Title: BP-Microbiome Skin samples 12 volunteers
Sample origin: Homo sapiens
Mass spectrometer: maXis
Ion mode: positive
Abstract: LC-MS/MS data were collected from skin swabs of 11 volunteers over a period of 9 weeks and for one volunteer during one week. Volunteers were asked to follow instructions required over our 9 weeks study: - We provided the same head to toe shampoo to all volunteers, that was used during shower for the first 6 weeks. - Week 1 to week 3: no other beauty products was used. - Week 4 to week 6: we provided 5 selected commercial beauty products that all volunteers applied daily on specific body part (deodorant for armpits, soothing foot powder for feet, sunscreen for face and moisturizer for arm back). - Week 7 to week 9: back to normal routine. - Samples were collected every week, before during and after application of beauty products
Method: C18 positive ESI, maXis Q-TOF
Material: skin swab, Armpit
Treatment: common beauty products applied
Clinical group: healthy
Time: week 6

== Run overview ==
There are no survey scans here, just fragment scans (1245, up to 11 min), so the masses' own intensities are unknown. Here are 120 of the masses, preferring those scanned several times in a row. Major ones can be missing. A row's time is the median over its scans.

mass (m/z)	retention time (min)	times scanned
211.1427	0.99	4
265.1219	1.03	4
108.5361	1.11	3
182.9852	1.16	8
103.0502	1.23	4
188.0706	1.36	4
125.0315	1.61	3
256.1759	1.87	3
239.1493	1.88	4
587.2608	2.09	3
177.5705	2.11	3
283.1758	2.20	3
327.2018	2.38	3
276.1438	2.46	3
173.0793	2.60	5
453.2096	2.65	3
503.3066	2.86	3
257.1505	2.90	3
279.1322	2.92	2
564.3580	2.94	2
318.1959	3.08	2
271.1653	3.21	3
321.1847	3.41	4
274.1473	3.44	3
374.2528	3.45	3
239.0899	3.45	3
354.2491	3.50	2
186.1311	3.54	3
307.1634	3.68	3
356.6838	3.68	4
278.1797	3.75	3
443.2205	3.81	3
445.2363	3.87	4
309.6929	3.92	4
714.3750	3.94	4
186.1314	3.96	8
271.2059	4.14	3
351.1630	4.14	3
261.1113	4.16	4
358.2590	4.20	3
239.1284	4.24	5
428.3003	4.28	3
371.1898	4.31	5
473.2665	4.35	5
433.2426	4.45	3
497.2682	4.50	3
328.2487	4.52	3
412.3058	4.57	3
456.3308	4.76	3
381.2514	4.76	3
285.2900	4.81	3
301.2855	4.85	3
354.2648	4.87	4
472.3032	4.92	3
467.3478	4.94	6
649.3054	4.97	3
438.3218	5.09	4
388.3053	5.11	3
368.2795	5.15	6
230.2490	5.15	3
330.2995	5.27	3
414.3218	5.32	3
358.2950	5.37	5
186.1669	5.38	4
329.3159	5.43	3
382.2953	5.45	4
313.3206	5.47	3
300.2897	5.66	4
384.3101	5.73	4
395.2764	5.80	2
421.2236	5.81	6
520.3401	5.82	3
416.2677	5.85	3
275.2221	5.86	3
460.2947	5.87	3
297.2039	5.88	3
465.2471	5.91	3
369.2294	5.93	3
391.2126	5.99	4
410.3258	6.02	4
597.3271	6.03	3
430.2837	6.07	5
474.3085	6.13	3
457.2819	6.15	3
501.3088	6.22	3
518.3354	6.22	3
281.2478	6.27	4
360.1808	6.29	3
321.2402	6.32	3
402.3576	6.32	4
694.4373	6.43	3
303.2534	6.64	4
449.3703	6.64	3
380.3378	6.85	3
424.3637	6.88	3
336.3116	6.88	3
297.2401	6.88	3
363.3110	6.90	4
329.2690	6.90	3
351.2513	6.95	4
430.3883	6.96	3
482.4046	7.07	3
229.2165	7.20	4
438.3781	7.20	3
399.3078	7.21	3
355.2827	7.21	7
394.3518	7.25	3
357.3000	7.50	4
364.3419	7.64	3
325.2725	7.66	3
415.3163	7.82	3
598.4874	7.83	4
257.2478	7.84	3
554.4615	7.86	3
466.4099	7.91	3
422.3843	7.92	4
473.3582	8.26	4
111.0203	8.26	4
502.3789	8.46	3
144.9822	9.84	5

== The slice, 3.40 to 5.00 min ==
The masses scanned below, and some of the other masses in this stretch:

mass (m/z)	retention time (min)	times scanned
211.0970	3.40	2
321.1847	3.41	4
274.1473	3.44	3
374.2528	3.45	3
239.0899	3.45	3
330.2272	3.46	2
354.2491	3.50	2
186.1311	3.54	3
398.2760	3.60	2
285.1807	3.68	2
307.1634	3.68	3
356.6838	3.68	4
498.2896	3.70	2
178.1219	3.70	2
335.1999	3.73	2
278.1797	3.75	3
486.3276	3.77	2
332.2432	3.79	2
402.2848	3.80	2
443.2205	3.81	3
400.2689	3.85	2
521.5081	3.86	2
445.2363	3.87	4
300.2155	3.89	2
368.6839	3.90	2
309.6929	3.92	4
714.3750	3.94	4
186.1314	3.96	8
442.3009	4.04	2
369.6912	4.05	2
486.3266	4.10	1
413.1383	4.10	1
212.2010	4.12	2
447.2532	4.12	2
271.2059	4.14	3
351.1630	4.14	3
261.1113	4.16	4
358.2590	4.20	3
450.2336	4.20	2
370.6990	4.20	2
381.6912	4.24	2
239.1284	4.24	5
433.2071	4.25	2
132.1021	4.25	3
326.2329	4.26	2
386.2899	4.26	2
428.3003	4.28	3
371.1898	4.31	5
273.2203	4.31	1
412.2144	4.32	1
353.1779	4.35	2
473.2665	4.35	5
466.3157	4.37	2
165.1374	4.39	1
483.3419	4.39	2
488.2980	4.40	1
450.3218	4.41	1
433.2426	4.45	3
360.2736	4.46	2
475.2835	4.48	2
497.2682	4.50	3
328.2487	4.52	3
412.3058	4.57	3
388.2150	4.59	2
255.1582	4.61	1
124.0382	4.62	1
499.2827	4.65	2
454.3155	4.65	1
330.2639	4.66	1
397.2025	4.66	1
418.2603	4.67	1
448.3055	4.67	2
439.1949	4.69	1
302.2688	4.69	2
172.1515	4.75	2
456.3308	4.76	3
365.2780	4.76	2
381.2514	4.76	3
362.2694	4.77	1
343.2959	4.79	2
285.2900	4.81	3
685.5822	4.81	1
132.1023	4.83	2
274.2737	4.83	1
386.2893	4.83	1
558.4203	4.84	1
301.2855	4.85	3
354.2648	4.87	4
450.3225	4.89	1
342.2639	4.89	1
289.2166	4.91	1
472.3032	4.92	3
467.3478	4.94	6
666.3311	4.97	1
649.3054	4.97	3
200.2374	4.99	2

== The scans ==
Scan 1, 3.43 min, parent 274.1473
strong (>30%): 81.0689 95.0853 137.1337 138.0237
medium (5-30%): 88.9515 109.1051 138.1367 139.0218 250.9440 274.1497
Ion C13H24NO3S+, likely [M+H]+ of C13H23NO3S; structure open. Confidence 0.93.
Assigned peaks:
  81.0689 = C6H9+
  95.0853 = C7H11+
  137.1337 = C10H17+
  139.0218 = C7H7OS+
  274.1497 = C13H24NO3S+ (precursor)
Structure candidates for C13H23NO3S [M+H]+, most likely first:
  CC1(C)C2CCC1(C)C(NC(=O)CS(C)(=O)=O)C2 (in silico) (14%)
  other (86%)

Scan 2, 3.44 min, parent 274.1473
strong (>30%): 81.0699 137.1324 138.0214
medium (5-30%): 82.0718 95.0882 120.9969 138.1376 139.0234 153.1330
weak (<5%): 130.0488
Ion C13H24NO3S+, likely [M+H]+ of C13H23NO3S; structure open. Confidence 0.95. Class: Prenol lipids.
Assigned peaks:
  81.0699 = C6H9+
  130.0488 = C5H8NO3+
  137.1324 = C10H17+
  138.0214 = C3H8NO3S+
Structure candidates for C13H23NO3S [M+H]+, most likely first:
  CC1(C)C2CCC1(C)C(NC(=O)CS(C)(=O)=O)C2 (in silico) (14%)
  other (86%)

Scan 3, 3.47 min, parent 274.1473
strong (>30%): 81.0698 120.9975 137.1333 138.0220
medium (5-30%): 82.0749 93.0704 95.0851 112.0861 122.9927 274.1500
Ion C13H24NO3S+, likely [M+H]+ of C13H23NO3S; structure open. Confidence 0.93.
Assigned peaks:
  81.0698 = C6H9+
  93.0704 = C7H9+
  95.0851 = C7H11+
  137.1333 = C10H17+
  138.0220 = C3H8NO3S+
  274.1500 = C13H24NO3S+ (precursor)
Structure candidates for C13H23NO3S [M+H]+, most likely first:
  CC1(C)C2CCC1(C)C(NC(=O)CS(C)(=O)=O)C2 (in silico) (14%)
  other (86%)

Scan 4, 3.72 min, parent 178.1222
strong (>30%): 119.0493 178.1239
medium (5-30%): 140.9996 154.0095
Ion formula C11H16NO+; adduct and structure open. Confidence 0.95.
Assigned peaks:
  119.0493 = C8H7O+
  178.1239 = C11H16NO+ (precursor)

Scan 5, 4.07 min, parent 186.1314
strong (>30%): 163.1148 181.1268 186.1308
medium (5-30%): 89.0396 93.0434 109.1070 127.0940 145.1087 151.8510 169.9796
Not annotated.

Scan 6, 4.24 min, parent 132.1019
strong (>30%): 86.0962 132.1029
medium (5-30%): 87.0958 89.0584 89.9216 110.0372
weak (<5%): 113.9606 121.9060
Ion C6H14NO2+, likely [M+H]+ of C6H13NO2; structure open. Confidence 0.97.
Assigned peaks:
  86.0962 = C5H12N+
  89.0584 = C4H9O2+
  132.1029 = C6H14NO2+ (precursor)
Structure candidates for C6H13NO2 [M+H]+, most likely first:
  Leucine, CC(C)CC(N)C(=O)O (30%)
  Isoleucine, CCC(C)C(N)C(=O)O (7%)
  other (63%)

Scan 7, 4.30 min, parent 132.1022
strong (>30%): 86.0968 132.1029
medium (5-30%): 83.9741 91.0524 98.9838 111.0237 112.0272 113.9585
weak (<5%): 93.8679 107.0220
Ion C6H14NO2+, likely [M+H]+ of C6H13NO2; structure open. Confidence 0.97.
Assigned peaks:
  86.0968 = C5H12N+
  132.1029 = C6H14NO2+ (precursor)
Structure candidates for C6H13NO2 [M+H]+, most likely first:
  Leucine, CC(C)CC(N)C(=O)O (29%)
  Isoleucine, CCC(C)C(N)C(=O)O (4%)
  other (67%)

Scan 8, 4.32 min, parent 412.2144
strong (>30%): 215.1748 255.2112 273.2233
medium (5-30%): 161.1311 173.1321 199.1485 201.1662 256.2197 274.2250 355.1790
Ion formula C21H34NO5S+; adduct and structure open. This ion alone may not settle the call. Confidence 0.93.
Assigned peaks:
  161.1311 = C12H17+
  173.1321 = C13H17+
  199.1485 = C15H19+
  201.1662 = C12H25S+
  255.2112 = C19H27+

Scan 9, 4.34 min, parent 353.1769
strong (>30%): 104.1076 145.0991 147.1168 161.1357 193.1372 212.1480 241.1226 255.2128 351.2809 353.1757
Best ion formula, uncertain: C19H29O4S+. This ion alone may not settle the call. Some main peaks are unassigned, so the spectrum may be mixed.

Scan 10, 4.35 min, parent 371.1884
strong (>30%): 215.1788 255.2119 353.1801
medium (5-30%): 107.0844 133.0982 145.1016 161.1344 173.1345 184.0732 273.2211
Ion formula C19H31O5S+; adduct and structure open. Confidence 0.97.
Assigned peaks:
  107.0844 = C8H11+
  145.1016 = C11H13+
  161.1344 = C9H21S+
  173.1345 = C10H21S+
  215.1788 = C16H23+
  255.2119 = C16H31S+
  273.2211 = C19H29O+
  353.1801 = C19H29O4S+

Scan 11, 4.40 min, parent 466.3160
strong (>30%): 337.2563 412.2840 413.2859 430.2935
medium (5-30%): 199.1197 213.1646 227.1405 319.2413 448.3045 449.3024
[M+H]+ of C26H43NO6. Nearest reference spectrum glycocholic acid, CC(CCC(=O)NCC(=O)O)C1CCC2C3C(O)CC4CC(O)CCC4(C)C3CC(O)C12C; the fit is partial, so an isomer is as likely.
Assigned peaks:
  213.1646 = C16H21+
  319.2413 = C24H31+
  337.2563 = C17H37O6+
  412.2840 = C26H38NO3+
  430.2935 = C26H40NO4+
  448.3045 = C26H42NO5+

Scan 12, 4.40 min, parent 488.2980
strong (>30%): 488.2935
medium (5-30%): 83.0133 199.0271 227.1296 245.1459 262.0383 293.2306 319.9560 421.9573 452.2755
Comes out with scan 11, and the two masses fit one molecule, C26H43NO6, as [M+H]+ there and [M+Na]+ here. The ion is then C26H43NNaO6+.

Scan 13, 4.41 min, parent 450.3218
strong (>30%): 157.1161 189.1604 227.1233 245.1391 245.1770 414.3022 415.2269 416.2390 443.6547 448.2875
Best ion formula, uncertain: C26H44NO5+. Some main peaks are unassigned, so the spectrum may be mixed.

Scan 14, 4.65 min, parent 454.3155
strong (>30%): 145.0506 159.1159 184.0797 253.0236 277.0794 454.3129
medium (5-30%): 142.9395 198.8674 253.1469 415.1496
Best ion formula, uncertain: C25H44NO6+. Some main peaks are unassigned, so the spectrum may be mixed.

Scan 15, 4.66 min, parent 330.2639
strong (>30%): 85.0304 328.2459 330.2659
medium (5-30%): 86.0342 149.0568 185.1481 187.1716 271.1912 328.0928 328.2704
Best ion formula, uncertain: C18H36NO4+. A better scan would help confirm this. Some main peaks are unassigned, so the spectrum may be mixed.

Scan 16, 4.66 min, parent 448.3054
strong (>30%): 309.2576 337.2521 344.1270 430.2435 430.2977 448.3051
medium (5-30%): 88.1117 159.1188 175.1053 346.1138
Best ion formula, uncertain: C26H42NO5+. Some main peaks are unassigned, so the spectrum may be mixed.

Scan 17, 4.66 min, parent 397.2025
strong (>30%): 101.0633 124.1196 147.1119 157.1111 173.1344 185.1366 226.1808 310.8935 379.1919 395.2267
Best ion formula, uncertain: C21H33O5S+. A better scan would help confirm this. Some main peaks are unassigned, so the spectrum may be mixed.

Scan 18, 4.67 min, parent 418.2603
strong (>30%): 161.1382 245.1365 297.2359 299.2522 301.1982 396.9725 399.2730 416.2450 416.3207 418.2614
Best ion formula, uncertain: C21H40NO5S+. A better scan would help confirm this.

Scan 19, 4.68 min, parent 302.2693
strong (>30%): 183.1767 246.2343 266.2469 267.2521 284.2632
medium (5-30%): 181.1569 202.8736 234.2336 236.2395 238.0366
Best ion formula, uncertain: C17H36NO3+. Some main peaks are unassigned, so the spectrum may be mixed.

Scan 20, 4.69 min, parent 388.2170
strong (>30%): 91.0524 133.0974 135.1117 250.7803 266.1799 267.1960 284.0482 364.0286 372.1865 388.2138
By mass alone: 135.1117 C5H15N2O2+.

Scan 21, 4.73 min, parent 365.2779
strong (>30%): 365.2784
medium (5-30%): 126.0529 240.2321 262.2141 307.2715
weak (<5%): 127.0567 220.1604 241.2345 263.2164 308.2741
Likely Lauramidopropyl betaine, CCCCCCCCCCCC(=O)NCCC[N+](C)(C)CC(=O)[O-] or a close isomer (C19H38N2O3, [M+Na]+). Confidence 0.89.
Assigned peaks:
  126.0529 = C4H9NNaO2+
  240.2321 = C15H30NO+
  365.2784 = C19H38N2NaO3+ (precursor)

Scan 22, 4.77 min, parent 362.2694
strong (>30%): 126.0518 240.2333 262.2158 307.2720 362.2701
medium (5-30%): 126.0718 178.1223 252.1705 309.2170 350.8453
Best ion formula, uncertain: C22H36NO3+.

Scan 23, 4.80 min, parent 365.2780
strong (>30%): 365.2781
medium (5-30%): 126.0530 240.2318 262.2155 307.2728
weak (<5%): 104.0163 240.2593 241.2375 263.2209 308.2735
[M+Na]+ of C19H38N2O3: Lauramidopropyl betaine, CCCCCCCCCCCC(=O)NCCC[N+](C)(C)CC(=O)[O-], or an isomer much like it. Confidence 0.92.
Assigned peaks:
  126.0530 = C4H9NNaO2+
  240.2318 = C15H30NO+
  365.2781 = C19H38N2NaO3+ (precursor)

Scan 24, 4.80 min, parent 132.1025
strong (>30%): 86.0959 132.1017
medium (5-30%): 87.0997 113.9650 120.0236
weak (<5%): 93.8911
Ion C6H14NO2+, likely [M+H]+ of C6H13NO2; structure open. Confidence 0.99. Class: Carboxylic acids and derivatives.
Assigned peaks:
  86.0959 = C5H12N+
  132.1017 = C6H14NO2+ (precursor)
Structure candidates for C6H13NO2 [M+H]+, most likely first:
  Leucine, CC(C)CC(N)C(=O)O (31%)
  Isoleucine, CCC(C)C(N)C(=O)O (7%)
  other (62%)

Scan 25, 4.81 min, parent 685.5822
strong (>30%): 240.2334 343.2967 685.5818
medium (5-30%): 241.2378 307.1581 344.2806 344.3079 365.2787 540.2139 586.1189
Appears at about the same time as scan 21, and together they fit one molecule, C19H38N2O3, as [M+Na]+ there and [2M+H]+ here. Tentatively Lauramidopropyl betaine, CCCCCCCCCCCC(=O)NCCC[N+](C)(C)CC(=O)[O-] or a related isomer (C19H38N2O3, [2M+H]+). This ion alone may not settle the call. Confidence 0.67.
Assigned peaks:
  240.2334 = C15H30NO+
  307.1581 = C11H23N4O6+
  344.2806 = C19H38NO4+
  344.3079 = C22H38N3+
  685.5818 = C38H77N4O6+ (precursor)

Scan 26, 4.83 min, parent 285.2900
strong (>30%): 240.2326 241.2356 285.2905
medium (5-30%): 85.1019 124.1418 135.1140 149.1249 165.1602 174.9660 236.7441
Ion C17H37N2O+, likely [M+H]+ of C17H36N2O; structure open. Confidence 0.82.
Assigned peaks:
  85.1019 = C6H13+
  240.2326 = C15H30NO+
  285.2905 = C17H37N2O+ (precursor)

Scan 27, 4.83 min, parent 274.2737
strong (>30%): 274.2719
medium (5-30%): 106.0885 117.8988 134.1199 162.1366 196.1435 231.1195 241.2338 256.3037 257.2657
Best ion formula, uncertain: C16H36NO2+. A better scan would help confirm this. Some main peaks are unassigned, so the spectrum may be mixed.

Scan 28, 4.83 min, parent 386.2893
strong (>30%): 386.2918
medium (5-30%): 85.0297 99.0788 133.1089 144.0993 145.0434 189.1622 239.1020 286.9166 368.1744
Best ion formula, uncertain: C21H40NO5+.

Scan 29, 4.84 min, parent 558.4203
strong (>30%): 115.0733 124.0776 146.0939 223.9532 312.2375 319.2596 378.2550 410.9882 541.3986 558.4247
Best ion formula, uncertain: C27H60NO10+. This ion alone may not settle the call.

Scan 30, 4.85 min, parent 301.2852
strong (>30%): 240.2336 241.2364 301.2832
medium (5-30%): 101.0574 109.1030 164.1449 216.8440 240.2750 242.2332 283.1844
Best ion formula, uncertain: C17H37N2O2+. Confidence 0.57.
Assigned peaks:
  240.2336 = C15H30NO+
  301.2832 = C17H37N2O2+ (precursor)
Structure candidates for C17H36N2O2 [M+H]+, most likely first:
  lauramidopropyl dimethylamine oxide, CCCCCCCCCCCC(=O)NCCC[N+](C)(C)[O-] (32%)
  N-[3-(2-hydroxyethylamino)propyl]dodecanamide, CCCCCCCCCCCC(=O)NCCCNCCO (6%)
  N-[3-(1-hydroxyethylamino)propyl]dodecanamide, CCCCCCCCCCCC(=O)NCCCNC(C)O (6%)
  other (56%)

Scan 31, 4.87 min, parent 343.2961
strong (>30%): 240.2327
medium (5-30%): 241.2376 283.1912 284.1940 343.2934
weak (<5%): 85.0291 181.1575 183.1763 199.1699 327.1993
Elutes with scan 21, and together they fit one molecule, C19H38N2O3, as [M+Na]+ there and [M+H]+ here. That would make the ion C19H39N2O3+.
Assigned peaks:
  85.0291 = C4H5O2+
  240.2327 = C15H30NO+
  343.2934 = C19H39N2O3+ (precursor)

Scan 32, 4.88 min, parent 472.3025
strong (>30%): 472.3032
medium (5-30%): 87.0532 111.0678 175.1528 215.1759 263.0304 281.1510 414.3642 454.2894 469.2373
Ion formula C26H43NNaO5+; adduct and structure open. This ion alone may not settle the call.

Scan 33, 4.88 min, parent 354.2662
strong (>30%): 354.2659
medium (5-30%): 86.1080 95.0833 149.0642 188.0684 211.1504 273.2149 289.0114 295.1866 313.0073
Best ion formula, uncertain: C20H36NO4+. A better scan would help confirm this. Some main peaks are unassigned, so the spectrum may be mixed.

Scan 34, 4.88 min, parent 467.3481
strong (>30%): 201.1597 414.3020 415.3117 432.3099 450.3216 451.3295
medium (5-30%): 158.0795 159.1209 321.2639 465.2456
[M+NH4]+ of C26H43NO5: Glycoursodeoxycholic acid, CC(CCC(=O)NCC(=O)O)C1CCC2C3C(O)CC4CC(O)CCC4(C)C3CCC12C, or an isomer much like it. Confidence 0.95. Class: Steroids and steroid derivatives.
Assigned peaks:
  201.1597 = C10H21N2O2+
  321.2639 = C17H37O5+
  414.3020 = C26H40NO3+
  432.3099 = C26H42NO4+
  450.3216 = C26H44NO5+
Structure candidates for C26H43NO5 [M+NH4]+, most likely first:
  Glycoursodeoxycholic acid, CC(CCC(=O)NCC(=O)O)C1CCC2C3C(O)CC4CC(O)CCC4(C)C3CCC12C (45%)
  glycodeoxycholic acid, CC(CCC(=O)NCC(=O)O)C1CCC2C3CCC4CC(O)CCC4(C)C3CC(O)C12C (17%)
  Glycohyodeoxycholic acid, CC(CCC(=O)NCC(=O)O)C1CCC2C3CC(O)C4CC(O)CCC4(C)C3CCC12C (6%)
  other (32%)

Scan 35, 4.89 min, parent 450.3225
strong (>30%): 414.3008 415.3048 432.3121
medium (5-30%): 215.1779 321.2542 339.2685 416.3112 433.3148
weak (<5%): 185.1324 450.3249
Elutes with scan 34, and the two masses fit one molecule, C26H43NO5, as [M+NH4]+ there and [M+H]+ here. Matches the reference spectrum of Glycoursodeoxycholic acid. Formula C26H43NO5, ion [M+H]+, structure CC(CCC(=O)NCC(=O)O)C1CCC2C3C(O)CC4CC(O)CCC4(C)C3CCC12C.
Assigned peaks:
  185.1324 = C14H17+
  215.1779 = C16H23+
  339.2685 = C24H35O+
  414.3008 = C26H40NO3+
  432.3121 = C26H42NO4+
  450.3249 = C26H44NO5+ (precursor)

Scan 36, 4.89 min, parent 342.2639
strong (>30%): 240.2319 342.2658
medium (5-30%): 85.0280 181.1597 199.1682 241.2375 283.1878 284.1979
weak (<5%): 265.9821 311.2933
Ion formula C19H36NO4+; adduct and structure open. Confidence 1.00. Class: Fatty Acyls.
Assigned peaks:
  85.0280 = C4H5O2+
  181.1597 = C12H21O+
  199.1682 = C12H23O2+
  240.2319 = C15H30NO+
  283.1878 = C16H27O4+
  342.2658 = C19H36NO4+ (precursor)

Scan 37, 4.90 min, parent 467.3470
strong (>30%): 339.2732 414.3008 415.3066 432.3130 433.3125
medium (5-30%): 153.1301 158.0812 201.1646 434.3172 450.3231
[M+NH4]+ of C26H43NO5: Glycoursodeoxycholic acid, CC(CCC(=O)NCC(=O)O)C1CCC2C3C(O)CC4CC(O)CCC4(C)C3CCC12C, or an isomer much like it. Confidence 0.98. Class: Steroids and steroid derivatives.
Assigned peaks:
  158.0812 = C7H12NO3+
  201.1646 = C15H21+
  414.3008 = C26H40NO3+
  432.3130 = C26H42NO4+
  450.3231 = C26H44NO5+
Structure candidates for C26H43NO5 [M+NH4]+, most likely first:
  Glycoursodeoxycholic acid, CC(CCC(=O)NCC(=O)O)C1CCC2C3C(O)CC4CC(O)CCC4(C)C3CCC12C (45%)
  glycodeoxycholic acid, CC(CCC(=O)NCC(=O)O)C1CCC2C3CCC4CC(O)CCC4(C)C3CC(O)C12C (14%)
  Glycohyodeoxycholic acid, CC(CCC(=O)NCC(=O)O)C1CCC2C3CC(O)C4CC(O)CCC4(C)C3CCC12C (10%)
  other (31%)

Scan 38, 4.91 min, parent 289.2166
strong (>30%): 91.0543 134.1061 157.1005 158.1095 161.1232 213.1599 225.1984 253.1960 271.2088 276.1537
Ion formula C19H29O2+; adduct and structure open. Some main peaks are unassigned, so the spectrum may be mixed.

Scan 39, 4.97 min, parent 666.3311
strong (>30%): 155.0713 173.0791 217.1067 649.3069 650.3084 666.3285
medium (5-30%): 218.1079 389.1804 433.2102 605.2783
Ion C30H52NO15+, likely [M+NH4]+ of C30H48O15; structure open. Confidence 0.89. Class: Carboxylic acids and derivatives. A better scan would help confirm this.
Assigned peaks:
  155.0713 = C8H11O3+
  173.0791 = C8H13O4+
  217.1067 = C10H17O5+
  389.1804 = C18H29O9+
  433.2102 = C20H33O10+
  605.2783 = C28H45O14+
  649.3069 = C30H49O15+
  666.3285 = C30H52NO15+ (precursor)
Structure candidates for C30H48O15 [M+NH4]+, most likely first:
  O=C1CCCCC(=O)OCCOCCOC(=O)CCCCC(=O)OCCOCCOC(=O)CCCCC(=O)OCCOCCO1 (in silico) (17%)
  other (83%)

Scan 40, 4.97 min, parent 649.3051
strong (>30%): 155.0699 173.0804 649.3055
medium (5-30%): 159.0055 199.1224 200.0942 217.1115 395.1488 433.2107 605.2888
Comes out with scan 39, and the two masses fit one molecule, C30H48O15, as [M+NH4]+ there and [M+H]+ here. The ion is then C30H49O15+.

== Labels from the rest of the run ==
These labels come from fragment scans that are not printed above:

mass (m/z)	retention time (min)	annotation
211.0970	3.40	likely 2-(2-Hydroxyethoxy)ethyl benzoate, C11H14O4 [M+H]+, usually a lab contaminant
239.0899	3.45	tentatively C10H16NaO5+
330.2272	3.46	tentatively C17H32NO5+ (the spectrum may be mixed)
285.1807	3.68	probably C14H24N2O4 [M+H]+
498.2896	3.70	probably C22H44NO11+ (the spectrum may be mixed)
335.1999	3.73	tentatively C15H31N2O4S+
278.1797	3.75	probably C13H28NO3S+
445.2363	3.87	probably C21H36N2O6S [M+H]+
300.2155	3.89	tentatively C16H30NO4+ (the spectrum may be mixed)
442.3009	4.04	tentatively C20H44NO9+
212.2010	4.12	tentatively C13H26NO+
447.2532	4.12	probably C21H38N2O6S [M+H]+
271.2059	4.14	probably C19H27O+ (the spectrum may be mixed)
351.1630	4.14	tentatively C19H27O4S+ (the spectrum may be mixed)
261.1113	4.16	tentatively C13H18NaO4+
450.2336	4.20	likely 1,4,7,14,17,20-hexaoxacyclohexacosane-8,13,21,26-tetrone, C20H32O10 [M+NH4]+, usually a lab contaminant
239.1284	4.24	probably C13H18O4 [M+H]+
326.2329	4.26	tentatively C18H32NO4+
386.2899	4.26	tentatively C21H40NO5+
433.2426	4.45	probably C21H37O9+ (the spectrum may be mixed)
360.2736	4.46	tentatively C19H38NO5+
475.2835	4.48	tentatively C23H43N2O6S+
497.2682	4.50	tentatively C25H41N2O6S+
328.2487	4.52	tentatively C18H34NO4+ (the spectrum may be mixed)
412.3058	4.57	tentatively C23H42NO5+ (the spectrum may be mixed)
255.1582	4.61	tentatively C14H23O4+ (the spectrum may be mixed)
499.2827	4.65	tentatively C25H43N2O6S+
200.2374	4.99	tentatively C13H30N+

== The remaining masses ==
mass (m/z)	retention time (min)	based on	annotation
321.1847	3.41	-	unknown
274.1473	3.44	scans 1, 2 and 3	probably C13H23NO3S [M+H]+
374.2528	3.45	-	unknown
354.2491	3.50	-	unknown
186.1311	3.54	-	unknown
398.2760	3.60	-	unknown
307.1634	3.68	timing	probably [M+Na]+ of the molecule that gives 285.1807 (C14H24N2O4)
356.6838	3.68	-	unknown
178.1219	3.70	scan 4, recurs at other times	C11H16NO+ (perhaps background, or a peak's tail)
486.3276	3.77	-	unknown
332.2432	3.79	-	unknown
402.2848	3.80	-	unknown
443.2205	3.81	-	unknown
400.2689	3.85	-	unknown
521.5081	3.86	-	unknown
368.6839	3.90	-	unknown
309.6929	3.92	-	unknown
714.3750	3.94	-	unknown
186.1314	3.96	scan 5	unknown
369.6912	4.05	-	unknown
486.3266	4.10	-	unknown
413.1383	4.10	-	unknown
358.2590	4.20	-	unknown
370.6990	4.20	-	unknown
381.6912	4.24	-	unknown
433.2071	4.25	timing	probably [M+H]+ of the molecule that gives 450.2336 (C20H32O10), usually a lab contaminant
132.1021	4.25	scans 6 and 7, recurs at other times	probably C6H13NO2 [M+H]+ (perhaps background, or a peak's tail)
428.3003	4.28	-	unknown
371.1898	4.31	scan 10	C19H31O5S+
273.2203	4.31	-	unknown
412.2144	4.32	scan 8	probably C21H34NO5S+
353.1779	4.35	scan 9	tentatively C19H29O4S+ (the spectrum may be mixed)
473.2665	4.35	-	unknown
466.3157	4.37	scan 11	tentatively glycocholic acid or an isomer, C26H43NO6 [M+H]+
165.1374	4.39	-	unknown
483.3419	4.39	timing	probably [M+NH4]+ of the molecule that gives 466.3157 (tentatively glycocholic acid or an isomer)
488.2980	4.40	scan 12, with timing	probably [M+Na]+ of the molecule that gives 466.3157 (tentatively glycocholic acid or an isomer)
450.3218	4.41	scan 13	tentatively C26H44NO5+ (the spectrum may be mixed)
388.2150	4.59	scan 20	unknown
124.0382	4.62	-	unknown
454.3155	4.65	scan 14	tentatively C25H44NO6+ (the spectrum may be mixed)
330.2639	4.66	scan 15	tentatively C18H36NO4+ (the spectrum may be mixed)
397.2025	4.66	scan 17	tentatively C21H33O5S+ (the spectrum may be mixed)
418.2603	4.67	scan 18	tentatively C21H40NO5S+
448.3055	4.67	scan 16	tentatively C26H42NO5+ (the spectrum may be mixed)
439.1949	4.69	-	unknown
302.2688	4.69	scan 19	tentatively C17H36NO3+ (the spectrum may be mixed)
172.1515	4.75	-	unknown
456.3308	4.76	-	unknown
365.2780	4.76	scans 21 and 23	likely Lauramidopropyl betaine or an isomer, C19H38N2O3 [M+Na]+, usually a lab contaminant
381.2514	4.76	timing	probably [M+K]+ of the molecule that gives 365.2780 (likely Lauramidopropyl betaine or an isomer), usually a lab contaminant
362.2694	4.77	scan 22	tentatively C22H36NO3+
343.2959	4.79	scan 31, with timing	probably [M+H]+ of the molecule that gives 365.2780 (likely Lauramidopropyl betaine or an isomer), usually a lab contaminant
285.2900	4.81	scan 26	probably C17H36N2O [M+H]+
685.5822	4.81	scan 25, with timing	probably [2M+H]+ of the molecule that gives 365.2780 (likely Lauramidopropyl betaine or an isomer), usually a lab contaminant
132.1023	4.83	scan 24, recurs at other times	probably C6H13NO2 [M+H]+ (perhaps background, or a peak's tail)
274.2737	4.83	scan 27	tentatively C16H36NO2+ (the spectrum may be mixed)
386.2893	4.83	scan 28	tentatively C21H40NO5+
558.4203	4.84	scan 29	tentatively C27H60NO10+
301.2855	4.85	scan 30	tentatively C17H37N2O2+
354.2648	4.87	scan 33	tentatively C20H36NO4+ (the spectrum may be mixed)
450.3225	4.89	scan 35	putatively Glycoursodeoxycholic acid, C26H43NO5 [M+H]+
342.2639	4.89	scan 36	C19H36NO4+
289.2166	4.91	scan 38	probably C19H29O2+ (the spectrum may be mixed)
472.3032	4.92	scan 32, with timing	probably [M+Na]+ of the molecule that gives 450.3225 (putatively Glycoursodeoxycholic acid)
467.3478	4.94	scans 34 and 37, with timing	probably [M+NH4]+ of the molecule that gives 450.3225 (putatively Glycoursodeoxycholic acid)
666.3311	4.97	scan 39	probably C30H48O15 [M+NH4]+
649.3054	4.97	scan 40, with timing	probably [M+H]+ of the molecule that gives 666.3311 (C30H48O15)

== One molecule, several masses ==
- At 3.68 min, 2 masses probably come from one molecule, C14H24N2O4: 285.1807 [M+H]+ and 307.1634 [M+Na]+.
- At 4.20 min, 2 masses probably come from one molecule, likely 1,4,7,14,17,20-hexaoxacyclohexacosane-8,13,21,26-tetrone (C20H32O10), usually a lab contaminant: 450.2336 [M+NH4]+ and 433.2071 [M+H]+.
- At 4.37 min, 3 masses probably come from one molecule, tentatively glycocholic acid or an isomer (C26H43NO6): 466.3157 [M+H]+, 488.2980 [M+Na]+ and 483.3419 [M+NH4]+.
- At 4.76 min, 4 masses probably come from one molecule, likely Lauramidopropyl betaine or an isomer (C19H38N2O3), usually a lab contaminant: 365.2780 [M+Na]+, 343.2959 [M+H]+, 381.2514 [M+K]+ and 685.5822 [2M+H]+.
- At 4.89 min, 3 masses probably come from one molecule, putatively Glycoursodeoxycholic acid (C26H43NO5): 450.3225 [M+H]+, 472.3032 [M+Na]+ and 467.3478 [M+NH4]+.
- At 4.97 min, 2 masses probably come from one molecule, C30H48O15: 666.3311 [M+NH4]+ and 649.3054 [M+H]+.